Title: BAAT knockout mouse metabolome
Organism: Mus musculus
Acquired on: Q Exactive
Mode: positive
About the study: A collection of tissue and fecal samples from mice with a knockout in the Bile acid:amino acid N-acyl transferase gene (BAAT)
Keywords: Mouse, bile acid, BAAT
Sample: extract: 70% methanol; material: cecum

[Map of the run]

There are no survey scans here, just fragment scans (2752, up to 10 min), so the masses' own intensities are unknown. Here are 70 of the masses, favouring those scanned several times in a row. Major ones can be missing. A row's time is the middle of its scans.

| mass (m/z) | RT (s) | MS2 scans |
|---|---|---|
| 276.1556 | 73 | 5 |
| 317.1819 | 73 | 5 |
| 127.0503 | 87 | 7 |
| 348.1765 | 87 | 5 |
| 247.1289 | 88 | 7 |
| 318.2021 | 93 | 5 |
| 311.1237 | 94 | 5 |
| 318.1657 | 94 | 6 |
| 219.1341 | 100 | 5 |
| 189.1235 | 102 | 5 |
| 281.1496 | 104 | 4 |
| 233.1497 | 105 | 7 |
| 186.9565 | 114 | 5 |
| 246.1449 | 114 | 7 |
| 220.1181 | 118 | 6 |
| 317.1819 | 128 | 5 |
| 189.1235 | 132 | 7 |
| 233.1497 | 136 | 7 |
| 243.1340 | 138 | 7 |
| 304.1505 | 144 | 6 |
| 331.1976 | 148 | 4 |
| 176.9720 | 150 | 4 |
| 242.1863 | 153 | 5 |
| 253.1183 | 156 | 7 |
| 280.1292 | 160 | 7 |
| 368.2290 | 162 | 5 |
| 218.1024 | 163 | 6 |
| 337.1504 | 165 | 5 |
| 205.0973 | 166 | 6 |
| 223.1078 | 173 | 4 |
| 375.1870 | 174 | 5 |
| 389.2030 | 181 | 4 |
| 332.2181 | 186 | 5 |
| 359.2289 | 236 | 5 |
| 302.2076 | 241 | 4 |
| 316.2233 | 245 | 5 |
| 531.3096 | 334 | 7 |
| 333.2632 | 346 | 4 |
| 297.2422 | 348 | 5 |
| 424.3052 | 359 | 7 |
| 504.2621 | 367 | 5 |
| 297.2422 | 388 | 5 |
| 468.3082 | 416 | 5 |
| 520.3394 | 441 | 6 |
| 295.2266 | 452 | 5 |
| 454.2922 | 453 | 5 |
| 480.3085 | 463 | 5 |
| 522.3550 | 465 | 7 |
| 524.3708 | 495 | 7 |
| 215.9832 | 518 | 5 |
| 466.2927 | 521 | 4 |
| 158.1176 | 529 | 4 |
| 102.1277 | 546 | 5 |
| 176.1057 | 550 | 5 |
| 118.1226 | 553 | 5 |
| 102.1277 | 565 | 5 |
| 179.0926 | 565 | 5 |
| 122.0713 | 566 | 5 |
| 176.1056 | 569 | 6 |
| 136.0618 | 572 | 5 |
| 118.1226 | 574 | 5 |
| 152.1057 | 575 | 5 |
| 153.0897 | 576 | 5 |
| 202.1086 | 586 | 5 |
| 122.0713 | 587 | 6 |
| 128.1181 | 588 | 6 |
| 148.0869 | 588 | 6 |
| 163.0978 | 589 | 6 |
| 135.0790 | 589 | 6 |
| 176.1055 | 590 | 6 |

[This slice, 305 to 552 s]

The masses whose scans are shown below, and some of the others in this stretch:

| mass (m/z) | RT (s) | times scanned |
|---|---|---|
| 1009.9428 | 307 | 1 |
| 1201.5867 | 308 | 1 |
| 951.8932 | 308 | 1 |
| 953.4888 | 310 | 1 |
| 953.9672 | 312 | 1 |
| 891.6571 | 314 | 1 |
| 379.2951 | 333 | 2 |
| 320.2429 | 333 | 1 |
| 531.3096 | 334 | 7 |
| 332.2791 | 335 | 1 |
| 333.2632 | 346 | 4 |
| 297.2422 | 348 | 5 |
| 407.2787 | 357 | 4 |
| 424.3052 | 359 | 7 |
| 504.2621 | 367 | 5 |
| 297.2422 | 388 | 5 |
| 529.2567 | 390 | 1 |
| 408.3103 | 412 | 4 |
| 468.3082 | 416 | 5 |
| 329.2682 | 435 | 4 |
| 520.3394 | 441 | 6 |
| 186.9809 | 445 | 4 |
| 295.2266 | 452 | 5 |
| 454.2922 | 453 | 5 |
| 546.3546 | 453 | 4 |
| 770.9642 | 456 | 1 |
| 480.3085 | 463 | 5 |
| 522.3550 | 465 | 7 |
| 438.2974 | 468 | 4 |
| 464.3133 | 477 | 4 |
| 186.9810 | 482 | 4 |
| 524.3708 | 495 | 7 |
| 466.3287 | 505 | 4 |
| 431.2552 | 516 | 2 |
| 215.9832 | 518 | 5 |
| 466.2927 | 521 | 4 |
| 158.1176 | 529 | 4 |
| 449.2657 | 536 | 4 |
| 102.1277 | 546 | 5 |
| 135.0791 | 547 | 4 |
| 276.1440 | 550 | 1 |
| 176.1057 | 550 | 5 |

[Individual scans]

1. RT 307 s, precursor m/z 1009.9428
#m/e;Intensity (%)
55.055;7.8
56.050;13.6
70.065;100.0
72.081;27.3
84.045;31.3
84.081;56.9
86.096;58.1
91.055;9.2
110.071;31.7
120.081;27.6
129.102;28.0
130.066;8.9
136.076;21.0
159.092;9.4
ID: Fragments with one fitting formula: 159.092 C10H11N2+, 136.076 C8H10NO+, 130.066 C9H8N+, 129.102 C6H13N2O+, 120.081 C8H10N+, 110.071 C5H8N3+, 91.055 C7H7+, 86.096 C5H12N+, 84.081 C5H10N+, 84.045 C4H6NO+, 72.081 C4H10N+, 70.065 C4H8N+, 56.050 C3H6N+, 55.055 C4H7+.

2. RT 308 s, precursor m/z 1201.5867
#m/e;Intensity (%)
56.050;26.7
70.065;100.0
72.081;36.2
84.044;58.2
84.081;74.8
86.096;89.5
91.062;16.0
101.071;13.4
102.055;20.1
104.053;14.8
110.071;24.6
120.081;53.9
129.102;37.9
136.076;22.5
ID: Fragments with one fitting formula: 136.076 C8H10NO+, 129.102 C6H13N2O+, 120.081 C8H10N+, 110.071 C5H8N3+, 102.055 C4H8NO2+, 101.071 C4H9N2O+, 86.096 C5H12N+, 84.081 C5H10N+, 84.044 C4H6NO+, 72.081 C4H10N+, 70.065 C4H8N+, 56.050 C3H6N+.

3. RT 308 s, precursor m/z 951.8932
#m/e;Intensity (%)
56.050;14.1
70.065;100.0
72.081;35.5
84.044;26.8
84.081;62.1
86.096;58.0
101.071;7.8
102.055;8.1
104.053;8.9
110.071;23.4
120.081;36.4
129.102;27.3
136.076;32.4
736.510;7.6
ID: Fragments with one fitting formula: 136.076 C8H10NO+, 129.102 C6H13N2O+, 120.081 C8H10N+, 110.071 C5H8N3+, 102.055 C4H8NO2+, 101.071 C4H9N2O+, 86.096 C5H12N+, 84.081 C5H10N+, 84.044 C4H6NO+, 72.081 C4H10N+, 70.065 C4H8N+, 56.050 C3H6N+.

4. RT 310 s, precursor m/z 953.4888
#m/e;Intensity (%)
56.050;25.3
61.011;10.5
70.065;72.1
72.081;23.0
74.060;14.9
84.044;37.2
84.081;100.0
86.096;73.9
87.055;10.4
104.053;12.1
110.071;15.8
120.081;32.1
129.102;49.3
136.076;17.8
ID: Fragments with one fitting formula: 136.076 C8H10NO+, 129.102 C6H13N2O+, 120.081 C8H10N+, 110.071 C5H8N3+, 87.055 C3H7N2O+, 86.096 C5H12N+, 84.081 C5H10N+, 84.044 C4H6NO+, 74.060 C3H8NO+, 72.081 C4H10N+, 70.065 C4H8N+, 56.050 C3H6N+.

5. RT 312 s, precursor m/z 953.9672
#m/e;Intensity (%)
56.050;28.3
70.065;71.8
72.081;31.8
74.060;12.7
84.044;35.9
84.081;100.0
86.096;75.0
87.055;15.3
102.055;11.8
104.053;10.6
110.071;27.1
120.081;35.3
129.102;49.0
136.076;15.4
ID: Fragments with one fitting formula: 136.076 C8H10NO+, 129.102 C6H13N2O+, 120.081 C8H10N+, 110.071 C5H8N3+, 102.055 C4H8NO2+, 87.055 C3H7N2O+, 86.096 C5H12N+, 84.081 C5H10N+, 84.044 C4H6NO+, 74.060 C3H8NO+, 72.081 C4H10N+, 70.065 C4H8N+, 56.050 C3H6N+.

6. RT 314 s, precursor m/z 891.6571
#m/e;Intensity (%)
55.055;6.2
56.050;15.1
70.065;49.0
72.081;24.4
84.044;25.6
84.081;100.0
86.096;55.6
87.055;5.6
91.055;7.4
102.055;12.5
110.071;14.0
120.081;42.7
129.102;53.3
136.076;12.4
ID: Fragments with one fitting formula: 136.076 C8H10NO+, 129.102 C6H13N2O+, 120.081 C8H10N+, 110.071 C5H8N3+, 102.055 C4H8NO2+, 91.055 C7H7+, 87.055 C3H7N2O+, 86.096 C5H12N+, 84.081 C5H10N+, 84.044 C4H6NO+, 72.081 C4H10N+, 70.065 C4H8N+, 56.050 C3H6N+, 55.055 C4H7+.

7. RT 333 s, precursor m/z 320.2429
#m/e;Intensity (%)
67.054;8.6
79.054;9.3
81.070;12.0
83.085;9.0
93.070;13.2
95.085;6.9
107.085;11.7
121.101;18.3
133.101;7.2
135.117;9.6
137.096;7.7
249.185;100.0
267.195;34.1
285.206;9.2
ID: C16H34NO5+; most likely C16H30O5 as [M+NH4]+. No structure assigned. Confidence 0.96.
Peak assignments:
  285.206: C16H29O4+
  267.195: C16H27O3+
  249.185: C16H25O2+
  137.096: C9H13O+
  135.117: C10H15+
  133.101: C10H13+
  121.101: C9H13+
  107.085: C8H11+
  95.085: C7H11+
  93.070: C7H9+
  83.085: C6H11+
  81.070: C6H9+
  79.054: C6H7+
  67.054: C5H7+

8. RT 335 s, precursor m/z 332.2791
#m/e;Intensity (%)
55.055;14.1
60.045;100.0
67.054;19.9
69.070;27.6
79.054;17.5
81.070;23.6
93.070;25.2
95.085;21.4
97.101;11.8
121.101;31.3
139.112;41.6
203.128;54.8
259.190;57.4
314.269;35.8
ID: Ion formula C18H38NO4+; adduct and structure open. Confidence 1.00. Likely class: Fatty Acyls.
Peak assignments:
  314.269: C18H36NO3+
  259.190: C14H27O4+
  203.128: C10H19O4+
  139.112: C9H15O+
  121.101: C9H13+
  97.101: C7H13+
  95.085: C7H11+
  93.070: C7H9+
  81.070: C6H9+
  79.054: C6H7+
  69.070: C5H9+
  67.054: C5H7+
  60.045: C2H6NO+
  55.055: C4H7+

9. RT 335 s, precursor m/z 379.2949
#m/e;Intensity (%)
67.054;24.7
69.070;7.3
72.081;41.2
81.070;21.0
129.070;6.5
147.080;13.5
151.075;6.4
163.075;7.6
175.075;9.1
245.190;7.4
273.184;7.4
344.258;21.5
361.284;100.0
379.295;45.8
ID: C22H39N2O3+; most likely C22H38N2O3 as [M+H]+. No structure assigned. Confidence 0.74.
Peak assignments:
  379.295: C22H39N2O3+ precursor
  361.284: C22H37N2O2+
  344.258: C22H34NO2+
  245.190: C17H25O+
  175.075: C11H11O2+
  163.075: C10H11O2+
  151.075: C9H11O2+
  147.080: C10H11O+
  129.070: C10H9+
  81.070: C6H9+
  72.081: C4H10N+
  69.070: C5H9+
  67.054: C5H7+

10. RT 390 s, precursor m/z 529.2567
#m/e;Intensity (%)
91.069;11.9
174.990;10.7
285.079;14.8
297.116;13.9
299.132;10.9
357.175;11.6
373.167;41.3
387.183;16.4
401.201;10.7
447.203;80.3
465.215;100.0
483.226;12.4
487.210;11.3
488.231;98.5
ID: Mass differences fit C3H6 to 487.210.

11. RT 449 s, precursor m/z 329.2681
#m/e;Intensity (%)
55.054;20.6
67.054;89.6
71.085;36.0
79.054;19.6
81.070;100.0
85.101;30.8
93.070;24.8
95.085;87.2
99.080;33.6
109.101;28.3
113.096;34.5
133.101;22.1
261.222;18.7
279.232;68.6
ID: A weak lead: FA 18:1;O2 methyl ester, C19H36O4, [M+H]+. Confidence 0.58.
Peak assignments:
  279.232: C18H31O2+
  261.222: C18H29O+
  133.101: C10H13+
  113.096: C7H13O+
  109.101: C8H13+
  99.080: C6H11O+
  95.085: C7H11+
  93.070: C7H9+
  85.101: C6H13+
  81.070: C6H9+
  79.054: C6H7+
  71.085: C5H11+
  67.054: C5H7+
  55.054: C4H7+

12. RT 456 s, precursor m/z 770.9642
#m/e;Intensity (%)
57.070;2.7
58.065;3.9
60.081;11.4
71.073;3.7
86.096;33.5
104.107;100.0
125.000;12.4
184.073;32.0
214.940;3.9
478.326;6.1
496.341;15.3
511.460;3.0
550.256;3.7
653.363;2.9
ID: Fragments with one fitting formula: 104.107 C5H14NO+, 86.096 C5H12N+, 60.081 C3H10N+.

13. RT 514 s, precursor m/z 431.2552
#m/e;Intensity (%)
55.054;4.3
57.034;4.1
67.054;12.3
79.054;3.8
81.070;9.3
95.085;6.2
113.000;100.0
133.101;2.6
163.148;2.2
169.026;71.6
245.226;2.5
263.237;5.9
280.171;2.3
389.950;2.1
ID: Best ion formula, uncertain: C22H40O6P+. This ion alone may not settle the call. Confidence 0.88.
Peak assignments:
  263.237: C18H31O+
  169.026: C4H10O5P+
  113.000: CH6O4P+
  95.085: C7H11+
  81.070: C6H9+
  67.054: C5H7+
  57.034: C3H5O+
  55.054: C4H7+

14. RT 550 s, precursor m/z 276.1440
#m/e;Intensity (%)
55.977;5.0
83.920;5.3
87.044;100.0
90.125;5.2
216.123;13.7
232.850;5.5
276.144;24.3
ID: [M+H]+ of C12H21NO6; best candidate, uncertain: 2-[bis(2-acetyloxyethyl)amino]ethyl acetate, CC(=O)OCCN(CCOC(C)=O)CCOC(C)=O. Confidence 0.57. Likely class: Carboxylic acids and derivatives.
Peak assignments:
  276.144: C12H22NO6+ precursor
  216.123: C10H18NO4+
  87.044: C4H7O2+
Ranked candidates:
  2-[bis(2-acetyloxyethyl)amino]ethyl acetate, CC(=O)OCCN(CCOC(C)=O)CCOC(C)=O as [M+H]+: 0.57
  4,8,12-trimethyl-1,5,9-trioxacyclododecane-2,6,10-trione, CC1CC(=O)OC(C)CC(=O)OC(C)CC(=O)O1 as [M+NH4]+: 0.04
  other: 0.39

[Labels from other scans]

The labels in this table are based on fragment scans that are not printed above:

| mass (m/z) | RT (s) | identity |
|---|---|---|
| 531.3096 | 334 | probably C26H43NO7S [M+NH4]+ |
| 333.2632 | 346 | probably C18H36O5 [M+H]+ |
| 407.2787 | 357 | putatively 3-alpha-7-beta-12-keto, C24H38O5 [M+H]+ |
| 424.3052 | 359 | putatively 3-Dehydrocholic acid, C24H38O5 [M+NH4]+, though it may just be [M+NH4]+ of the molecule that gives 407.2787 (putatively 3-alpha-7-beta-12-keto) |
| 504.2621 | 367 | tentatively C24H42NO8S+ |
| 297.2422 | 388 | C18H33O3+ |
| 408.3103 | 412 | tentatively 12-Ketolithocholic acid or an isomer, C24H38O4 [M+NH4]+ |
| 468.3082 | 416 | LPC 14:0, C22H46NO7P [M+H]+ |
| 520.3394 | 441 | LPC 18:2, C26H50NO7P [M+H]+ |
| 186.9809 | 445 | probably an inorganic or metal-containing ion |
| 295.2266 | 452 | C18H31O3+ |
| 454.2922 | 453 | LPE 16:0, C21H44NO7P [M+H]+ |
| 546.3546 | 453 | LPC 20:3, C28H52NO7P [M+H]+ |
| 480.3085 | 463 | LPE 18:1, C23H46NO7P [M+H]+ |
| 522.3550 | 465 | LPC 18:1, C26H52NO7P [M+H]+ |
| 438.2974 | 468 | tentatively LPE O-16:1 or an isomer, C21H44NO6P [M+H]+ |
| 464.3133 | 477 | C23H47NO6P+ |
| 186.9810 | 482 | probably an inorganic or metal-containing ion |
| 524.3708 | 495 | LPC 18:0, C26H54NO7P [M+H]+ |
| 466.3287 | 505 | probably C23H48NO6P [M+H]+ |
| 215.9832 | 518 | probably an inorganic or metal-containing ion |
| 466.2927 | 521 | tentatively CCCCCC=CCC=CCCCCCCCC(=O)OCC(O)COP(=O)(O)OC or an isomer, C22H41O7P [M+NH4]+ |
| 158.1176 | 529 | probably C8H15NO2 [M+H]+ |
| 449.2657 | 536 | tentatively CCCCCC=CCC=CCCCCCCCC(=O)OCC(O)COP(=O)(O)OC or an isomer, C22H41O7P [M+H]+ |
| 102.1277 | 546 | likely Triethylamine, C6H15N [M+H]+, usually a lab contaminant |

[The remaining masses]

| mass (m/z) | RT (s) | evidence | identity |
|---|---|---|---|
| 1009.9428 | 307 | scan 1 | not assigned |
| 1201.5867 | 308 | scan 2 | not assigned |
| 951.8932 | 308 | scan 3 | not assigned |
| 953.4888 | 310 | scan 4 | not assigned |
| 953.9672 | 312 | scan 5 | not assigned |
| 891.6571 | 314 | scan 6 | not assigned |
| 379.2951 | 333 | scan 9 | probably C22H38N2O3 [M+H]+ |
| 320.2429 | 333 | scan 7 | probably C16H30O5 [M+NH4]+ |
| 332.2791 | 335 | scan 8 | C18H38NO4+ |
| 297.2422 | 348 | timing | probably [M+H-2H2O]+ of the molecule that gives 333.2632 (C18H36O5) |
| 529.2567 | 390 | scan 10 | not assigned |
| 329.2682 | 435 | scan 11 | tentatively FA 18:1;O2 methyl ester, C19H36O4 [M+H]+ |
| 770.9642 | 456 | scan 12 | not assigned |
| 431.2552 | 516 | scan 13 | tentatively C22H40O6P+ |
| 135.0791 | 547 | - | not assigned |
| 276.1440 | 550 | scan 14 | tentatively 2-[bis(2-acetyloxyethyl)amino]ethyl acetate, C12H21NO6 [M+H]+, usually a lab contaminant |
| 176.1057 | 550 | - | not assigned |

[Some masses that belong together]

- At 346 s, 2 masses probably come from one molecule, C18H36O5: 333.2632 [M+H]+ and 297.2422 [M+H-2H2O]+.